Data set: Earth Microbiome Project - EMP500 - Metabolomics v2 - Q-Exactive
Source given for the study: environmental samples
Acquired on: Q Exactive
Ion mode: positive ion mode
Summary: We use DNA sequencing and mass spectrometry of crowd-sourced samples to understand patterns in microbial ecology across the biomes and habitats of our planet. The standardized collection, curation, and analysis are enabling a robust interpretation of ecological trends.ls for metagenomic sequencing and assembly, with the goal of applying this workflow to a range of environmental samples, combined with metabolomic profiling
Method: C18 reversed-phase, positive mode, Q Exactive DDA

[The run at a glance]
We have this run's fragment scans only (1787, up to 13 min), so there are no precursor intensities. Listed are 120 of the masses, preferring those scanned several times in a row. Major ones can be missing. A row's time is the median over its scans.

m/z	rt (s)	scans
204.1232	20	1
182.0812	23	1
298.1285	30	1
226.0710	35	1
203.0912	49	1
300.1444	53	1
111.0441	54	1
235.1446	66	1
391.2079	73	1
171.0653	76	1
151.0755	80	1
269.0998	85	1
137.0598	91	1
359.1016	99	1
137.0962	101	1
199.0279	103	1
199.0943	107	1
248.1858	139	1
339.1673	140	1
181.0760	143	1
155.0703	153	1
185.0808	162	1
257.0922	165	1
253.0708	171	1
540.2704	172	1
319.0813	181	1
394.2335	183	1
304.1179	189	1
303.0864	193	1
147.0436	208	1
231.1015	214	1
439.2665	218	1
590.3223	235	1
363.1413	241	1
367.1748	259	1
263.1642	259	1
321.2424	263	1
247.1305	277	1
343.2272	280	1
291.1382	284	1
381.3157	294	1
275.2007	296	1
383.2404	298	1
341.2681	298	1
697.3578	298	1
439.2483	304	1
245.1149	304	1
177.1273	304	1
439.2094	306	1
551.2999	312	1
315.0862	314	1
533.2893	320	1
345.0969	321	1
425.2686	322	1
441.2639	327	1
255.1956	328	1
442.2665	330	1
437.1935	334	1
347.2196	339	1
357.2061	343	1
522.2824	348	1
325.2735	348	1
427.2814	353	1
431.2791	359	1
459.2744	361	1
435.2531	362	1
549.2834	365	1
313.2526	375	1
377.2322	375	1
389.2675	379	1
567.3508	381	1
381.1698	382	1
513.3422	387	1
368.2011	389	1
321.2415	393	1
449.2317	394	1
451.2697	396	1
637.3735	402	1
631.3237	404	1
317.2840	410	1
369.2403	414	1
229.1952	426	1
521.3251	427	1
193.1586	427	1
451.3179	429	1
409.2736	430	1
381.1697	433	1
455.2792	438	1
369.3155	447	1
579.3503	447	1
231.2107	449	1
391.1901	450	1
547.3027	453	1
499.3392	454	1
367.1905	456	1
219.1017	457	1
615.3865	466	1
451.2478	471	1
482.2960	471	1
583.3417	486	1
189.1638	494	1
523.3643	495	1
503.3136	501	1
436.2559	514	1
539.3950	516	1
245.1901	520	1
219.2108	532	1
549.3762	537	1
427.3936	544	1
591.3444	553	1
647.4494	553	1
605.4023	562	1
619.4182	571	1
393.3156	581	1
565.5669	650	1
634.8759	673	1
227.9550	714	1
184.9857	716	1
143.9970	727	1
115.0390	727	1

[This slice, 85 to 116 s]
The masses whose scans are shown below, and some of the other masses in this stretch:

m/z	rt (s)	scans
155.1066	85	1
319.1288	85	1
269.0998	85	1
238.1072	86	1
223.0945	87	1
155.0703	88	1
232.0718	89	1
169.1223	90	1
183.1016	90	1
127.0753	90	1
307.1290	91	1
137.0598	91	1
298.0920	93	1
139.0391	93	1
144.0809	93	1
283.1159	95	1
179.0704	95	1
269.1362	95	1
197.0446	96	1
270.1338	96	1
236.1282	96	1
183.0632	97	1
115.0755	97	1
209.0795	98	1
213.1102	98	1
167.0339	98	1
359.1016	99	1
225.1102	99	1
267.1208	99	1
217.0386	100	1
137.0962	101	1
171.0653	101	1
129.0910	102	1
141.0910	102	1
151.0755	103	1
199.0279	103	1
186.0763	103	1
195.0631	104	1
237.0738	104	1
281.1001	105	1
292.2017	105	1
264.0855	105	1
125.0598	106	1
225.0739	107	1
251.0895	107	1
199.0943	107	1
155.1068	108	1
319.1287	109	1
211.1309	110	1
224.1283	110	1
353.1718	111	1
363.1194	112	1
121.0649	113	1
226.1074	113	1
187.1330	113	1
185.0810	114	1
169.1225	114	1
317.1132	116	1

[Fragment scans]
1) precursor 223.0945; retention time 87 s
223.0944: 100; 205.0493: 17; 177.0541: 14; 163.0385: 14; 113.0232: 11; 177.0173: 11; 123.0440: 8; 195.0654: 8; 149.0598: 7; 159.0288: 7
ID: Tentative composition C10H16NaO4+. Another ion of the same compound would help confirm this. (p = 0.78).
Peak assignments: 223.0944 C10H16NaO4+ precursor | 149.0598 C9H9O2+ | 123.0440 C7H7O2+ | 113.0232 C5H5O3+

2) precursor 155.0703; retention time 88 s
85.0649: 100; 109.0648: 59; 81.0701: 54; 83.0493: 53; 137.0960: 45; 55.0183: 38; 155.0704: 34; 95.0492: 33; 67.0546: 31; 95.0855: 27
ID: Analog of 2-(hydroxymethyl)benzoic acid (O=C(O)c1ccccc1CO); mass difference +2.0157, +H2. So [M+H]+ of C8H10O3. The formula is firmer than the structure.
Peak assignments: 155.0704 C8H11O3+ precursor | 109.0648 C7H9O+ (loss of CH2O2) | 95.0492 C6H7O+ (loss of C2H4O2) | 85.0649 C5H9O+ (loss of C3H2O2) | 83.0493 C5H7O+ (loss of C3H4O2) | 81.0701 C6H9+ (loss of C2H2O3) | 67.0546 C5H7+ (loss of C3H4O3) | 55.0183 C3H3O+

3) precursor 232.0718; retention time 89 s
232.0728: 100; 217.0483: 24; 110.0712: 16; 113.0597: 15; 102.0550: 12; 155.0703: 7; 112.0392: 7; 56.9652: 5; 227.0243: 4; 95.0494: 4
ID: Tentative formulas, best first: C11H10N3O3+, score 0.74. The first would be C11H9N3O3 as [M+H]+. If C11H10N3O3+: fragment formulas: 112.0392 C5H6NO2+, 95.0494 C6H7O+.

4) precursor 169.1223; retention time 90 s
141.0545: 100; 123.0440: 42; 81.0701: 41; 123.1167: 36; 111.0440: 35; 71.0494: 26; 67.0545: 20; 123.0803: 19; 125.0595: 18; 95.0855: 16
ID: Likely formula C10H16O2 ([M+H]+, ion C10H17O2+). (p = 0.92).
Peak assignments: 125.0595 C7H9O2+ (loss of C3H8) | 123.1167 C9H15+ (loss of CH2O2) | 123.0803 C8H11O+ (loss of C2H6O) | 111.0440 C6H7O2+ (loss of C4H10) | 95.0855 C7H11+ (loss of C3H6O2) | 81.0701 C6H9+ (loss of C4H8O2) | 71.0494 C4H7O+ (loss of C6H10O) | 67.0545 C5H7+

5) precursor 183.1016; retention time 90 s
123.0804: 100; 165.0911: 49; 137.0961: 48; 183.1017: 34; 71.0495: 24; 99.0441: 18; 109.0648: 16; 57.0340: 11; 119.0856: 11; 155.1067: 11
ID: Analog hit: 3-hydroxy-4-decenoic acid | CCCCCC=CC(O)CC(=O)O | [M+H-H2O]+ | delta +13.9793 | +O -H2. Ion formula C10H15O3+. Treat the relationship as a lead only.
Peak assignments: 183.1017 C10H15O3+ precursor | 165.0911 C10H13O2+ (loss of H2O) | 137.0961 C9H13O+ (loss of CH2O2) | 123.0804 C8H11O+ (loss of C2H4O2) | 109.0648 C7H9O+ (loss of C3H6O2) | 99.0441 C5H7O2+ (loss of C5H8O) | 71.0495 C4H7O+ | 57.0340 C3H5O+

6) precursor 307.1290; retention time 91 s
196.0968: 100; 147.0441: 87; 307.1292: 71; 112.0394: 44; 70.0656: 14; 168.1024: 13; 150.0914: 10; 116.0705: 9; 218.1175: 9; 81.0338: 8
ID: Tentative composition C15H19N2O5+. Another ion of the same compound would help confirm this. (p = 0.77).
Peak assignments: 307.1292 C15H19N2O5+ precursor | 218.1175 C13H16NO2+ (loss of C2H3NO3) | 196.0968 C10H14NO3+ | 168.1024 C9H14NO2+ | 150.0914 C9H12NO+ | 147.0441 C9H7O2+ | 116.0705 C5H10NO2+ | 112.0394 C5H6NO2+ | 81.0338 C5H5O+ | 70.0656 C4H8N+

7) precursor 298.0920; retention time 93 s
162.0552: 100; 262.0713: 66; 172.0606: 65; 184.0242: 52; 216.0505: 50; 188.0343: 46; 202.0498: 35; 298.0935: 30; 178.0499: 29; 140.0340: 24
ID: Likely formula C13H15NO7 ([M+H]+, ion C13H16NO7+). (p = 0.92).
Peak assignments: 298.0935 C13H16NO7+ precursor | 262.0713 C13H12NO5+ (loss of 2 H2O) | 216.0505 C8H10NO6+ (loss of C5H6O) | 202.0498 C11H8NO3+ | 188.0343 C10H6NO3+ | 184.0242 C7H6NO5+ | 178.0499 C9H8NO3+ | 172.0606 C7H10NO4+ | 162.0552 C9H8NO2+ | 140.0340 C6H6NO3+

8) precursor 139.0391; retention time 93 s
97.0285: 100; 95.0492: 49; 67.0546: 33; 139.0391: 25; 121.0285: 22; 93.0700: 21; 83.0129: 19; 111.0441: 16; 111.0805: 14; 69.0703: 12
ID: Ion formula C7H7O3+; adduct and structure open. (p = 0.98).
Peak assignments: 139.0391 C7H7O3+ precursor | 121.0285 C7H5O2+ (loss of H2O) | 111.0441 C6H7O2+ (loss of CO) | 97.0285 C5H5O2+ (loss of C2H2O) | 95.0492 C6H7O+ (loss of CO2) | 83.0129 C4H3O2+ (loss of C3H4O) | 67.0546 C5H7+ (loss of C2O3)

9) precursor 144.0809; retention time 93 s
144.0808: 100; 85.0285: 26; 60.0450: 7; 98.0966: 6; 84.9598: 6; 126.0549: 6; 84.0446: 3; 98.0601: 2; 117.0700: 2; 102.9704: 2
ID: Ion formula C10H10N+; adduct and structure open. This scan alone may not settle the call.

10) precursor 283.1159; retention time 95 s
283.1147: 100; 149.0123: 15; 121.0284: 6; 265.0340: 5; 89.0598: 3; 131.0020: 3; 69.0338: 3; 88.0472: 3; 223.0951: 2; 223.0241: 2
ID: Neutral losses: C2H4O2 to 223.0951. Fragments with one fitting formula: 89.0598 C4H9O2+, 69.0338 C4H5O+.

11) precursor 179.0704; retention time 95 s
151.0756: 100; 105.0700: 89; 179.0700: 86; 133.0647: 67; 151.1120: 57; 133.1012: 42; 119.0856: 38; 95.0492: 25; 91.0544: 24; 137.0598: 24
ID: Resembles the [M+H]+ spectrum of 2-(hydroxymethyl)benzoic acid (O=C(O)c1ccccc1CO, m/z 153.0546); the precursor differs by +C2H2. Ion C10H11O3+, neutral C10H10O3. The scaffold is a hypothesis.
Peak assignments: 179.0700 C10H11O3+ precursor | 151.0756 C9H11O2+ (loss of CO) | 137.0598 C8H9O2+ (loss of C2H2O) | 133.0647 C9H9O+ (loss of CH2O2) | 105.0700 C8H9+ (loss of C2H2O3) | 95.0492 C6H7O+ (loss of C4H4O2) | 91.0544 C7H7+ (loss of C3H4O3)

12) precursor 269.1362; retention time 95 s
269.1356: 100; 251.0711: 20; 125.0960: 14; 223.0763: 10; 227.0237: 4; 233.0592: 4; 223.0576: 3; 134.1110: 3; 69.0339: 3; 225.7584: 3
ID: Fragments with one fitting formula: 125.0960 C8H13O+, 69.0339 C4H5O+.

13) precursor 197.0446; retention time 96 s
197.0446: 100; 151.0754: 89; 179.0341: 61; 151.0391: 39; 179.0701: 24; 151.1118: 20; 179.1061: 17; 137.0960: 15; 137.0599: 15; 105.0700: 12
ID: Tentative composition C9H9O5+.

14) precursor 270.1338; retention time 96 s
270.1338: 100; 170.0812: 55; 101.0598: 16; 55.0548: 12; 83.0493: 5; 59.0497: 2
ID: Likely formula C13H19NO5 ([M+H]+, ion C13H20NO5+). (p = 0.71).
Peak assignments: 270.1338 C13H20NO5+ precursor | 170.0812 C8H12NO3+ | 101.0598 C5H9O2+ | 83.0493 C5H7O+ | 59.0497 C3H7O+ | 55.0548 C4H7+

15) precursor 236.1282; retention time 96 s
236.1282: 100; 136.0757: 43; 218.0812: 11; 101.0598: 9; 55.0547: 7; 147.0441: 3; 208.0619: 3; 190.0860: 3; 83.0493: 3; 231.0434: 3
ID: Ion formula C13H18NO3+; adduct and structure open. (p = 0.97).
Peak assignments: 236.1282 C13H18NO3+ precursor | 190.0860 C11H12NO2+ (loss of C2H6O) | 147.0441 C9H7O2+ (loss of C4H11NO) | 136.0757 C8H10NO+ | 101.0598 C5H9O2+ | 83.0493 C5H7O+ | 55.0547 C4H7+

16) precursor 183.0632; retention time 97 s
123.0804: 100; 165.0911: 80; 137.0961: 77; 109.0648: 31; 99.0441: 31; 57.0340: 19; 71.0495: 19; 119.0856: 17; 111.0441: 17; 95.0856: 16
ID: Fragments with one fitting formula: 123.0804 C8H11O+, 111.0441 C6H7O2+, 99.0441 C5H7O2+, 71.0495 C4H7O+, 57.0340 C3H5O+.

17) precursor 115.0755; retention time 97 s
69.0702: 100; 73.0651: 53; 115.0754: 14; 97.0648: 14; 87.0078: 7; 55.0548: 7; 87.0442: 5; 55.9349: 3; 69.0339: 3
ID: Likely formula C6H10O2 ([M+H]+, ion C6H11O2+). (p = 0.96). Class: Lactones.
Peak assignments: 115.0754 C6H11O2+ precursor | 97.0648 C6H9O+ (loss of H2O) | 87.0442 C4H7O2+ (loss of C2H4) | 73.0651 C4H9O+ (loss of C2H2O) | 69.0702 C5H9+ (loss of CH2O2) | 55.0548 C4H7+ (loss of C2H4O2)

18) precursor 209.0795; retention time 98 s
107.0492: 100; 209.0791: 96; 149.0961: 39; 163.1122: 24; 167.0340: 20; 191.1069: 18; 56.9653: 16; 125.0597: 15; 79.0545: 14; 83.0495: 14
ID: Fragments with one fitting formula: 149.0961 C10H13O+, 125.0597 C7H9O2+, 107.0492 C7H7O+, 83.0495 C5H7O+, 79.0545 C6H7+.

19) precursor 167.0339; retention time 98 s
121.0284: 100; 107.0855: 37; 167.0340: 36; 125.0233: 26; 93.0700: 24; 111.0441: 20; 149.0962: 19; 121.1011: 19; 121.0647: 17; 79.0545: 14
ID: Ion formula C8H7O4+; adduct and structure open. (p = 1.00).
Peak assignments: 167.0340 C8H7O4+ precursor | 125.0233 C6H5O3+ (loss of C2H2O) | 121.0284 C7H5O2+ (loss of CH2O2) | 111.0441 C6H7O2+ (loss of C2O2) | 79.0545 C6H7+ (loss of C2O4)

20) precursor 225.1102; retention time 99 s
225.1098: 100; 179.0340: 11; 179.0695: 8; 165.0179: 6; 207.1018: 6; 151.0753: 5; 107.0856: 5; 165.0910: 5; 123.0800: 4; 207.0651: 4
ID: Tentative composition C10H18NaO4+. Another ion of the same compound would help confirm this.

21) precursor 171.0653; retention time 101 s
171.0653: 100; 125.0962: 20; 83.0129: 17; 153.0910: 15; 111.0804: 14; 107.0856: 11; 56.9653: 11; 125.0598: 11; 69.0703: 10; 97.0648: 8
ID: Ion formula C8H11O4+; adduct and structure open. (p = 1.00).
Peak assignments: 171.0653 C8H11O4+ precursor | 125.0598 C7H9O2+ (loss of CH2O2) | 97.0648 C6H9O+ (loss of C2H2O3) | 83.0129 C4H3O2+ (loss of C4H8O2) | 69.0703 C5H9+

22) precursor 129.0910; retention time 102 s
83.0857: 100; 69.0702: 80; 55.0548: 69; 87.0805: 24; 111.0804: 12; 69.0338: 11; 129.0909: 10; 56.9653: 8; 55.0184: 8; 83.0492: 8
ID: Likely formula C7H12O2 ([M+H]+, ion C7H13O2+). (p = 0.92).
Chance of each structure for C7H12O2 [M+H]+: 0.04 CCC1CCCC(=O)O1 | 0.04 4-butan-2-yloxetan-2-one, CCC(C)C1CC(=O)O1 | 0.04 CC1CCC(=O)OC1C | 0.88 other
Peak assignments: 129.0909 C7H13O2+ precursor | 111.0804 C7H11O+ (loss of H2O) | 87.0805 C5H11O+ (loss of C2H2O) | 83.0857 C6H11+ (loss of CH2O2) | 83.0492 C5H7O+ (loss of C2H6O) | 69.0702 C5H9+ (loss of C2H4O2) | 69.0338 C4H5O+ (loss of C3H8O) | 55.0548 C4H7+ (loss of C3H6O2) | 55.0184 C3H3O+ (loss of C4H10O)

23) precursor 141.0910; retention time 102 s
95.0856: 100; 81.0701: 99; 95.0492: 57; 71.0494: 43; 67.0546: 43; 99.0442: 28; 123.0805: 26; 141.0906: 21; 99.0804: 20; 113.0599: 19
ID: Ion formula C8H13O2+; adduct and structure open. (p = 1.00).
Chance of each structure for C8H14O3 [M+H-H2O]+: 0.10 4-keto-n-caprylic acid, CCCCC(=O)CCC(=O)O | 0.90 other
Peak assignments: 141.0906 C8H13O2+ precursor | 123.0805 C8H11O+ (loss of H2O) | 113.0599 C6H9O2+ (loss of C2H4) | 99.0804 C6H11O+ (loss of C2H2O) | 99.0442 C5H7O2+ (loss of C3H6) | 95.0856 C7H11+ (loss of CH2O2) | 95.0492 C6H7O+ (loss of C2H6O) | 81.0701 C6H9+ (loss of C2H4O2) | 71.0494 C4H7O+ (loss of C4H6O) | 67.0546 C5H7+ (loss of C3H6O2)

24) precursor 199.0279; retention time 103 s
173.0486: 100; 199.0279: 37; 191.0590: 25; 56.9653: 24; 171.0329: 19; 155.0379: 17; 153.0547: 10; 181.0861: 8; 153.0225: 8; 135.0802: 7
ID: Neutral losses: CO to 171.0329, CO2 to 155.0379. Fragments with one fitting formula: 153.0547 C8H9O3+.

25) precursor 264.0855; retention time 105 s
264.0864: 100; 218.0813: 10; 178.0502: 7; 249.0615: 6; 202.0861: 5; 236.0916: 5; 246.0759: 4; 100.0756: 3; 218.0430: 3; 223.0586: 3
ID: Neutral losses: H2O to 246.0759, CO to 236.0916, C2H6O to 218.0430. Fragments with one fitting formula: 100.0756 C5H10NO+.

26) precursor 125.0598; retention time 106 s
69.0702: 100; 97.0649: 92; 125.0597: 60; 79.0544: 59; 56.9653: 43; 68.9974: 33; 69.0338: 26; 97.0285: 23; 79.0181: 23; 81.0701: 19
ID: Ion formula C7H9O2+; adduct and structure open. (p = 1.00).
Peak assignments: 125.0597 C7H9O2+ precursor | 97.0649 C6H9O+ (loss of CO) | 97.0285 C5H5O2+ (loss of C2H4) | 81.0701 C6H9+ (loss of CO2) | 79.0544 C6H7+ (loss of CH2O2) | 79.0181 C5H3O+ (loss of C2H6O) | 69.0702 C5H9+ (loss of C2O2) | 69.0338 C4H5O+ (loss of C3H4O) | 68.9974 C3HO2+ (loss of C4H8)

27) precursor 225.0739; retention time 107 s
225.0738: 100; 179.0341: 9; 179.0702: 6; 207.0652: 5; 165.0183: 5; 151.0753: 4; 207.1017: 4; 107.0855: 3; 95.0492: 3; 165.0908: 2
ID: Tentative composition C9H14NaO5+. Another ion of the same compound would help confirm this.

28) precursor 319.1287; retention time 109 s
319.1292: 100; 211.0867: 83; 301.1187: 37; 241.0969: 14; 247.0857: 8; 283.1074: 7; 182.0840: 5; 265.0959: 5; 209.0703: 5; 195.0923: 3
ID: Likely formula C16H18N2O5 ([M+H]+, ion C16H19N2O5+). (p = 0.99).
Chance of each structure for C16H18N2O5 [M+H]+: 0.16 1-(1H-perimidin-2-yl)pentane-1,2,3,4,5-pentol, OCC(O)C(O)C(O)C(O)C1=Nc2cccc3cccc(c23)N1 | 0.13 1-(9H-pyrido[3,4-b]indol-1-yl)pentane-1,2,3,4,5-pentol, OCC(O)C(O)C(O)C(O)c1nccc2c1[nH]c1ccccc12 (in silico) | 0.13 1-(1H-benzo[f]benzimidazol-2-yl)pentane-1,2,3,4,5-pentol, OCC(O)C(O)C(O)C(O)c1nc2cc3ccccc3cc2[nH]1 | 0.06 OCc1cc2c([nH]c3ccccc32)c(C(O)C(O)C(O)CO)n1 | 0.52 other
Peak assignments: 319.1292 C16H19N2O5+ precursor | 301.1187 C16H17N2O4+ (loss of H2O) | 283.1074 C16H15N2O3+ (loss of 2 H2O) | 247.0857 C16H11N2O+ | 241.0969 C14H13N2O2+ (loss of C2H6O3) | 211.0867 C13H11N2O+ | 209.0703 C13H9N2O+ | 195.0923 C13H11N2+

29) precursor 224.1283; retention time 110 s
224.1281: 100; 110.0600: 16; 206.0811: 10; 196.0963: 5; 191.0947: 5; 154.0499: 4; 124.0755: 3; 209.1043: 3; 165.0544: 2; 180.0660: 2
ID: Ion formula C12H18NO3+; adduct and structure open. (p = 0.99).
Peak assignments: 224.1281 C12H18NO3+ precursor | 209.1043 C11H15NO3+• | 196.0963 C10H14NO3+ (loss of C2H4) | 191.0947 C11H13NO2+• | 180.0660 C9H10NO3+ (loss of C3H8) | 165.0544 C9H9O3+ (loss of C3H9N) | 154.0499 C7H8NO3+ (loss of C5H10) | 124.0755 C7H10NO+ | 110.0600 C6H8NO+

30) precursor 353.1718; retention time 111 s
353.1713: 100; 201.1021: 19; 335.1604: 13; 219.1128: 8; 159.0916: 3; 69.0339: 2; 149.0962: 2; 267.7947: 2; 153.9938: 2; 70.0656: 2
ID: Likely formula C17H24N2O6 ([M+H]+, ion C17H25N2O6+). (p = 0.90).
Peak assignments: 353.1713 C17H25N2O6+ precursor | 335.1604 C17H23N2O5+ (loss of H2O) | 219.1128 C12H15N2O2+ | 201.1021 C12H13N2O+ | 159.0916 C10H11N2+ | 149.0962 C10H13O+ | 70.0656 C4H8N+ | 69.0339 C4H5O+

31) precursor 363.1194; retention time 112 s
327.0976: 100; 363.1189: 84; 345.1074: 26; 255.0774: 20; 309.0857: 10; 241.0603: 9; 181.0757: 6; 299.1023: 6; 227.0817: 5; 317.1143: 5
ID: Tentative composition C17H19N2O7+. (p = 0.70).
Chance of each structure for C17H18N2O7 [M+H]+: 0.13 O=C(O)c1cc2c([nH]c3ccccc32)c(C(O)C(O)C(O)C(O)CO)n1 (in silico) | 0.87 other
Peak assignments: 363.1189 C17H19N2O7+ precursor | 345.1074 C17H17N2O6+ (loss of H2O) | 327.0976 C17H15N2O5+ (loss of 2 H2O) | 299.1023 C16H15N2O4+ (loss of CH2O2 + H2O) | 255.0774 C14H11N2O3+ | 241.0603 C13H9N2O3+ | 227.0817 C13H11N2O2+ | 181.0757 C12H9N2+

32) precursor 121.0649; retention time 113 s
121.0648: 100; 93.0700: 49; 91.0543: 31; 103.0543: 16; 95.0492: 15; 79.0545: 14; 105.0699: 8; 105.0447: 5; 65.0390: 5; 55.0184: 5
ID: Ion formula C8H9O+; adduct and structure open. (p = 1.00). Class: Benzene and substituted derivatives.
Peak assignments: 121.0648 C8H9O+ precursor | 103.0543 C8H7+ (loss of H2O) | 95.0492 C6H7O+ (loss of C2H2) | 93.0700 C7H9+ (loss of CO) | 91.0543 C7H7+ (loss of CH2O) | 79.0545 C6H7+ (loss of C2H2O) | 65.0390 C5H5+ (loss of C3H4O) | 55.0184 C3H3O+ (loss of C5H6)

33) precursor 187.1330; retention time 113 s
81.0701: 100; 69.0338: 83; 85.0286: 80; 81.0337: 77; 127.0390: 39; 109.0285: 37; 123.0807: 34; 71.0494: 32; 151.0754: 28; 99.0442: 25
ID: Likely formula C10H18O3 ([M+H]+, ion C10H19O3+). (p = 0.93).
Peak assignments: 123.0807 C8H11O+ | 99.0442 C5H7O2+ (loss of C5H12O) | 85.0286 C4H5O2+ | 81.0701 C6H9+ | 81.0337 C5H5O+ | 71.0494 C4H7O+ | 69.0338 C4H5O+

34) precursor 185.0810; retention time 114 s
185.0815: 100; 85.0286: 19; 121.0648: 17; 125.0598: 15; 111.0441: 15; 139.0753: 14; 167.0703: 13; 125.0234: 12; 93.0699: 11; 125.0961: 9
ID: Level 4: C9H12O4 | [M+H]+.
Peak assignments: 185.0815 C9H13O4+ precursor | 167.0703 C9H11O3+ (loss of H2O) | 139.0753 C8H11O2+ (loss of CH2O2) | 125.0598 C7H9O2+ (loss of C2H4O2) | 125.0234 C6H5O3+ (loss of C3H8O) | 121.0648 C8H9O+ (loss of CH2O2 + H2O) | 111.0441 C6H7O2+ (loss of C3H6O2) | 93.0699 C7H9+ (loss of C2H4O4) | 85.0286 C4H5O2+

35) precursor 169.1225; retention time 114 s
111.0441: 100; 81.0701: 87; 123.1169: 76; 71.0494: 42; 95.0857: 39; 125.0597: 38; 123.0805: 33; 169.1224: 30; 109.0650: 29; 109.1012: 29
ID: Likely formula C10H16O2 ([M+H]+, ion C10H17O2+). (p = 0.93).
Peak assignments: 169.1224 C10H17O2+ precursor | 125.0597 C7H9O2+ (loss of C3H8) | 123.1169 C9H15+ (loss of CH2O2) | 123.0805 C8H11O+ (loss of C2H6O) | 111.0441 C6H7O2+ (loss of C4H10) | 109.1012 C8H13+ (loss of C2H4O2) | 109.0650 C7H9O+ (loss of C3H8O) | 95.0857 C7H11+ (loss of C3H6O2) | 81.0701 C6H9+ (loss of C4H8O2) | 71.0494 C4H7O+ (loss of C6H10O)

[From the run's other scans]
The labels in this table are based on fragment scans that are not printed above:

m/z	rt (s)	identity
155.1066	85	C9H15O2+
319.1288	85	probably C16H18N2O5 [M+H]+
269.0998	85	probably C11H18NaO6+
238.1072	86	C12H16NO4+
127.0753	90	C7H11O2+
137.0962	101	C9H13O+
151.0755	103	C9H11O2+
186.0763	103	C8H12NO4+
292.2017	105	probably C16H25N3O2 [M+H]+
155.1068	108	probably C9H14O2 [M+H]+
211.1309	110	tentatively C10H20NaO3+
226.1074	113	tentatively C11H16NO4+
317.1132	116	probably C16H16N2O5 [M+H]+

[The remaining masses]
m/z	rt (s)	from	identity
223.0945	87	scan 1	tentatively C10H16NaO4+
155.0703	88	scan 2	probably C8H10O3 [M+H]+
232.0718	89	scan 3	unlabelled
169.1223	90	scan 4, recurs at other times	probably C10H16O2 [M+H]+ (perhaps background, or a peak's tail)
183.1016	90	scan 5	C10H15O3+
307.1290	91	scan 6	tentatively C15H19N2O5+
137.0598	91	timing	probably [M+H-H2O]+ of the molecule that gives 155.0703 (C8H10O3)
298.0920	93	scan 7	probably C13H15NO7 [M+H]+
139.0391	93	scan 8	C7H7O3+
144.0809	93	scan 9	probably C10H10N+
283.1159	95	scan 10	unlabelled
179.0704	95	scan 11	probably C10H10O3 [M+H]+
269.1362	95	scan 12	unlabelled
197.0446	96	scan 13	tentatively C9H9O5+
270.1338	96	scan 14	probably C13H19NO5 [M+H]+
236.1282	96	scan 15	C13H18NO3+
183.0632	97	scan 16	unlabelled
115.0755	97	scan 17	probably C6H10O2 [M+H]+
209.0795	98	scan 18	unlabelled
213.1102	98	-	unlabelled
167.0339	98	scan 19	C8H7O4+
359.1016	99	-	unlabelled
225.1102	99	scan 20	tentatively C10H18NaO4+
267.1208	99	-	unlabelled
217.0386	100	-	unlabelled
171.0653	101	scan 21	C8H11O4+
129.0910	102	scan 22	probably C7H12O2 [M+H]+
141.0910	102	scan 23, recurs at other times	C8H13O2+ (perhaps background, or a peak's tail)
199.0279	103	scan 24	unlabelled
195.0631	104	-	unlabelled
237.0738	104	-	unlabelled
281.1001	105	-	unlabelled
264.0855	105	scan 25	unlabelled
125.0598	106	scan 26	C7H9O2+
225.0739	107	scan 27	tentatively C9H14NaO5+
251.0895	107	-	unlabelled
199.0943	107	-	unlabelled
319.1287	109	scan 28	probably C16H18N2O5 [M+H]+
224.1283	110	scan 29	C12H18NO3+
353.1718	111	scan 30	probably C17H24N2O6 [M+H]+
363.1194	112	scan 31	tentatively C17H19N2O7+
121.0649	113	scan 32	C8H9O+
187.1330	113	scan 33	probably C10H18O3 [M+H]+
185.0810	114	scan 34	probably C9H12O4 [M+H]+
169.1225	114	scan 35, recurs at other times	probably C10H16O2 [M+H]+ (perhaps background, or a peak's tail)

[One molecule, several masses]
- At 88 s, 2 masses probably come from one molecule, C8H10O3: 155.0703 [M+H]+ and 137.0598 [M+H-H2O]+.